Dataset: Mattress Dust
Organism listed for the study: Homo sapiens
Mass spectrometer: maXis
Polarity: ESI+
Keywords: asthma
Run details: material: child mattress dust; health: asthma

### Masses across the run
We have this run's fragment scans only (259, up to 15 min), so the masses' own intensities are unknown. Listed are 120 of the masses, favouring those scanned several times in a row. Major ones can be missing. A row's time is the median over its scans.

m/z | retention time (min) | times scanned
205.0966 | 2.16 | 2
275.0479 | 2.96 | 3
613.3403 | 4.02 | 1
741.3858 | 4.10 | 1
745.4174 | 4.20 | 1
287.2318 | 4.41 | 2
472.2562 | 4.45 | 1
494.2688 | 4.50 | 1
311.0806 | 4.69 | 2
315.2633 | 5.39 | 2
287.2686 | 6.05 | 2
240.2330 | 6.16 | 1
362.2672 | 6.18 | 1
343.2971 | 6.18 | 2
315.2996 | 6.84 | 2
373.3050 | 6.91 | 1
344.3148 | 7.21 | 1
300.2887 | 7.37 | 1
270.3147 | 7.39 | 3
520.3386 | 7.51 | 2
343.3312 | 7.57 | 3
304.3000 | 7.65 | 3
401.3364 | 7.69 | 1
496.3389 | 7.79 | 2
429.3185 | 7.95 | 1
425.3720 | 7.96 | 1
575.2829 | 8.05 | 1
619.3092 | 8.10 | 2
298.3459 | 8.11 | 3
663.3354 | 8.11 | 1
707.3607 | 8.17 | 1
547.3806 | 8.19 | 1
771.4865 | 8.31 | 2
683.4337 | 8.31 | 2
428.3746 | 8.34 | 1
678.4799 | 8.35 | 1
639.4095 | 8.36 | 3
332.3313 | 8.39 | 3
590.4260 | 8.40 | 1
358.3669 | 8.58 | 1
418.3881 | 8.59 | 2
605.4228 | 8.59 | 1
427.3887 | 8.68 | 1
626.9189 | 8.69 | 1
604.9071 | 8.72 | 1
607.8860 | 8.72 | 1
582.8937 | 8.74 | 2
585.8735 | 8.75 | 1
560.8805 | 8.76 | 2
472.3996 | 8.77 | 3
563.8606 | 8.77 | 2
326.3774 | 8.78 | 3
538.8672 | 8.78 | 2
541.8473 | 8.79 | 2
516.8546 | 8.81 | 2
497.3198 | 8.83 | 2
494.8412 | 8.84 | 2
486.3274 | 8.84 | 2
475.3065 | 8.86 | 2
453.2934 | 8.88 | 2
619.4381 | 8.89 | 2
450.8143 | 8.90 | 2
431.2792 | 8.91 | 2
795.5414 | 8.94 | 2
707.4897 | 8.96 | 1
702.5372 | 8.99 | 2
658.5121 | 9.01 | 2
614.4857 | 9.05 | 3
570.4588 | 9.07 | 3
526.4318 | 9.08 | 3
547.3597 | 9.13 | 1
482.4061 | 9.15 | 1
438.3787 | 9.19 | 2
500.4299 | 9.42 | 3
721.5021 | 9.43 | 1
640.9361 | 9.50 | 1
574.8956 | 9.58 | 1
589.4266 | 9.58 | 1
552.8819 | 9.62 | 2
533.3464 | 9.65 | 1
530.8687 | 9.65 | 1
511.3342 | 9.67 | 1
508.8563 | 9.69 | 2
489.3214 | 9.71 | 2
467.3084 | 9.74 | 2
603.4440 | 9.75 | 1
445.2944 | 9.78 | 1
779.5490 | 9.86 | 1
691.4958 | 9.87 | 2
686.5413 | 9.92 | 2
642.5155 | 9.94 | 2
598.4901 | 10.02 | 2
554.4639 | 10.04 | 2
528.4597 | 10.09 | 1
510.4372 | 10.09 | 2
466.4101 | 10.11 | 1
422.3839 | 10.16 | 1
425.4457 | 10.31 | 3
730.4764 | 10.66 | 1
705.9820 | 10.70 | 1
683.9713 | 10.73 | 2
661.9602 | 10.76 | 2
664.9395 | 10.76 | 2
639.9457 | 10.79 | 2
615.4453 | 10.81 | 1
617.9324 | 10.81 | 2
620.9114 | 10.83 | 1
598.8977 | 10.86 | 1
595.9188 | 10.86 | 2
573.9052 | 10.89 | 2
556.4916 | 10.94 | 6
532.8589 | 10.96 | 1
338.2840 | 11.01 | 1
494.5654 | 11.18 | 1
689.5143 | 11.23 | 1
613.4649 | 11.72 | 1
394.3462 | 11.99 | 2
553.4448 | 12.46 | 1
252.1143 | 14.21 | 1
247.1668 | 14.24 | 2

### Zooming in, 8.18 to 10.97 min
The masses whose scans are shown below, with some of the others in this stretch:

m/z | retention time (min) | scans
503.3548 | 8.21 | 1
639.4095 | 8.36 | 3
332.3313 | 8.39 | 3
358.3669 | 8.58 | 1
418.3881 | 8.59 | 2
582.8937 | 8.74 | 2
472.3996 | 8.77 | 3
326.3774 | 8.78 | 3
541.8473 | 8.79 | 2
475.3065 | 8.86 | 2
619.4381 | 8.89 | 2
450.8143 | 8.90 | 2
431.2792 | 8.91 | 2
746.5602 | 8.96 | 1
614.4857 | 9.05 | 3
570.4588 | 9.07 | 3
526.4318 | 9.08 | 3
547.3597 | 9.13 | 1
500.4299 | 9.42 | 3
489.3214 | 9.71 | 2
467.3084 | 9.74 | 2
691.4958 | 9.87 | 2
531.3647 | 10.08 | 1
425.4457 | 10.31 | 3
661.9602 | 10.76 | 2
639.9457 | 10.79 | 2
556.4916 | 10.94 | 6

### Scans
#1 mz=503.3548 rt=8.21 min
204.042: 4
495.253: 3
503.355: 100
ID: Best ion formula, uncertain: C27H51O8+. Another ion of the same compound would help confirm this.

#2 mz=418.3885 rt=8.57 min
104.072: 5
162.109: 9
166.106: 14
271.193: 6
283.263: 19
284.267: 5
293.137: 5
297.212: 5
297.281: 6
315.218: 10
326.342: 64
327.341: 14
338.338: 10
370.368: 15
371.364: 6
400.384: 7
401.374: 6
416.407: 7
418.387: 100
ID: Best ion formula, uncertain: C24H52NO4+. Another ion of the same compound would help confirm this. Confidence 0.57.
Peak formulas, by exact mass:
- 104.072 = C4H10NO2+
- 166.106 = C6H16NO4+
- 326.342 = C21H44NO+ (C3H8O3 lost)
- 338.338 = C22H44NO+
- 370.368 = C23H48NO2+ (CH4O2 lost)
- 418.387 = C24H52NO4+ (precursor)

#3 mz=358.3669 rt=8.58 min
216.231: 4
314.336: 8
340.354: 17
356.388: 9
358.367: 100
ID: Best ion formula, uncertain: C22H48NO2+. Confidence 0.88.
Peak formulas, by exact mass:
- 216.231 = C13H30NO+
- 340.354 = C22H46NO+ (H2O lost)
- 358.367 = C22H48NO2+ (precursor)

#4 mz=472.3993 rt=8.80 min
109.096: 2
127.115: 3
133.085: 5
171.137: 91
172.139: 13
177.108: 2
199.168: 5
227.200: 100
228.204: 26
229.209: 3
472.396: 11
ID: Best ion formula, uncertain: C27H54NO5+. Confidence 0.60.
Peak formulas, by exact mass:
- 171.137 = C10H19O2+
- 199.168 = C12H23O2+
- 227.200 = C14H27O2+
- 472.396 = C27H54NO5+ (precursor)

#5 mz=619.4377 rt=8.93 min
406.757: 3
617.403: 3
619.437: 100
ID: The ion is C31H64NaO10+. Another ion of the same compound would help confirm this.

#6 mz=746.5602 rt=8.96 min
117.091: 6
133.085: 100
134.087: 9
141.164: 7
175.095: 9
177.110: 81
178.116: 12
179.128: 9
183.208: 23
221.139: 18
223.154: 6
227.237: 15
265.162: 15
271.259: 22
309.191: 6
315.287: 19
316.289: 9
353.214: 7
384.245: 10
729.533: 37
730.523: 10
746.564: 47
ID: Best ion formula, uncertain: C37H80NO13+. Confidence 0.53.
Ranked candidates for C37H76O13 [M+NH4]+:
- CCCCCCCCCCCCCOCCOCCOCCOCCOCCOCCOCCOCCOCCOCCOCCOCCO (28%)
- CC(C)CCCCCCCCCCOCCOCCOCCOCCOCCOCCOCCOCCOCCOCCOCCOCCO (4%)
- CCCCCCC(CCCCC)COCCOCCOCCOCCOCCOCCOCCOCCOCCOCCOCCOCCO (3%)
- something else (65%)
Peak formulas, by exact mass:
- 117.091 = C6H13O2+
- 133.085 = C6H13O3+
- 141.164 = C10H21+
- 175.095 = C8H15O4+
- 179.128 = C8H19O4+
- 221.139 = C10H21O5+
- 223.154 = C10H23O5+
- 227.237 = C15H31O+
- 309.191 = C14H29O7+
- 315.287 = C19H39O3+
- 729.533 = C37H77O13+ (NH3 lost)
- 730.523 = C36H76NO13+ (CH4 lost)
- 746.564 = C37H80NO13+ (precursor)

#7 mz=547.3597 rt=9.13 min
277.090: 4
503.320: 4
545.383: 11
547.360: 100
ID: Best ion formula, uncertain: C27H56KO8+. Another ion of the same compound would help confirm this.

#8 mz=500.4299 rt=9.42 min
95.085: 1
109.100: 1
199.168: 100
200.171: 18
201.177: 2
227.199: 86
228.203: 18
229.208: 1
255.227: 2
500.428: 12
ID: Candidate ion formulas, none certain: C29H58NO5+, score 0.65. Assuming C29H58NO5+: assigned product ions: 227.199 C14H27O2+, 199.168 C12H23O2+.

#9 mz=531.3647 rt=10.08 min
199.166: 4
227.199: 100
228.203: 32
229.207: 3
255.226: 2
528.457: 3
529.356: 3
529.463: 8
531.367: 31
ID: Tentatively CCCCCCCCCCCCCCCOCCOCCOCCOCCOCCOCCO or a related isomer (C27H56O7, [M+K]+). Confidence 0.52. Likely class: Organooxygen compounds. Another ion of the same compound would help confirm this.
Peak formulas, by exact mass:
- 227.199 = C14H27O2+
- 531.367 = C27H56KO7+ (precursor)

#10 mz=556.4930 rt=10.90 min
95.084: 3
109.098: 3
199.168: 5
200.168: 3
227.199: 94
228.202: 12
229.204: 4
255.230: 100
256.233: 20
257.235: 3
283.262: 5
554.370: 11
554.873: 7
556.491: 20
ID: Best ion formula, uncertain: C33H66NO5+. Confidence 0.51.
Peak formulas, by exact mass:
- 199.168 = C12H23O2+
- 227.199 = C14H27O2+
- 255.230 = C16H31O2+
- 283.262 = C18H35O2+
- 556.491 = C33H66NO5+ (precursor)

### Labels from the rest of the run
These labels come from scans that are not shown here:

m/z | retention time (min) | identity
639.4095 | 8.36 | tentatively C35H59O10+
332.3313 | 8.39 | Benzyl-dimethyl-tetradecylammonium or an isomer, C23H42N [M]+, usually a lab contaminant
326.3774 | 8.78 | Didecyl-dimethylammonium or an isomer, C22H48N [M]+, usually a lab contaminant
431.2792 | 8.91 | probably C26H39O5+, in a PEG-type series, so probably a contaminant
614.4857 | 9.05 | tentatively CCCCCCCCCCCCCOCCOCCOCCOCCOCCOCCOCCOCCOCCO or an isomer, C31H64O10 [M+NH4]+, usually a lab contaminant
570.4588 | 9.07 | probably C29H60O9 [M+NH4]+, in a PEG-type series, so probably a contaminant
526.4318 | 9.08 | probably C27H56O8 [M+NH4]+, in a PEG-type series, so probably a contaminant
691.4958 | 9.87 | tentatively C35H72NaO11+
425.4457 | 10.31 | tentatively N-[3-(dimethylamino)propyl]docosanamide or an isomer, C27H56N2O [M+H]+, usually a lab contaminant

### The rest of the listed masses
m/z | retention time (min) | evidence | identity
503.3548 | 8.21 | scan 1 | tentatively C27H51O8+
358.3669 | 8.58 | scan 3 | tentatively C22H48NO2+
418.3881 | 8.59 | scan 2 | tentatively C24H52NO4+
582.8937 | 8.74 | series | probably an ethoxylated polymer, one of a series 44.026 Da apart in neutral mass
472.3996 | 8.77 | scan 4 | tentatively C27H54NO5+
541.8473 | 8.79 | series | probably an ethoxylated polymer, one of a series 44.026 Da apart in neutral mass
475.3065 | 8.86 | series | probably an ethoxylated polymer, one of a series 44.026 Da apart in neutral mass
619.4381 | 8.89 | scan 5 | probably C31H64NaO10+
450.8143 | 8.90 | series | probably an ethoxylated polymer, one of a series 44.026 Da apart in neutral mass
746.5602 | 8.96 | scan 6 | tentatively C37H80NO13+, in a PEG-type series, so probably a contaminant
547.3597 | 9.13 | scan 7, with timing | probably [M+K]+ of the molecule that gives 526.4318 (C27H56O8), in a PEG-type series, so probably a contaminant
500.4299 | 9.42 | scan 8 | not assigned
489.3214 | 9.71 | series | probably an ethoxylated polymer, one of a series 44.026 Da apart in neutral mass
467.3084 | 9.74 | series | probably an ethoxylated polymer, one of a series 44.026 Da apart in neutral mass
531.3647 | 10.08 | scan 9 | tentatively CCCCCCCCCCCCCCCOCCOCCOCCOCCOCCOCCO or an isomer, C27H56O7 [M+K]+, usually a lab contaminant
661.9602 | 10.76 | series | probably an ethoxylated polymer, one of a series 44.026 Da apart in neutral mass
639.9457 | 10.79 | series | probably an ethoxylated polymer, one of a series 44.026 Da apart in neutral mass
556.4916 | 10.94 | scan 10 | tentatively C33H66NO5+

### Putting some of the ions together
- At 9.08 min, 2 masses probably come from one molecule, C27H56O8, in a PEG-type series, so probably a contaminant: 526.4318 [M+NH4]+ and 547.3597 [M+K]+.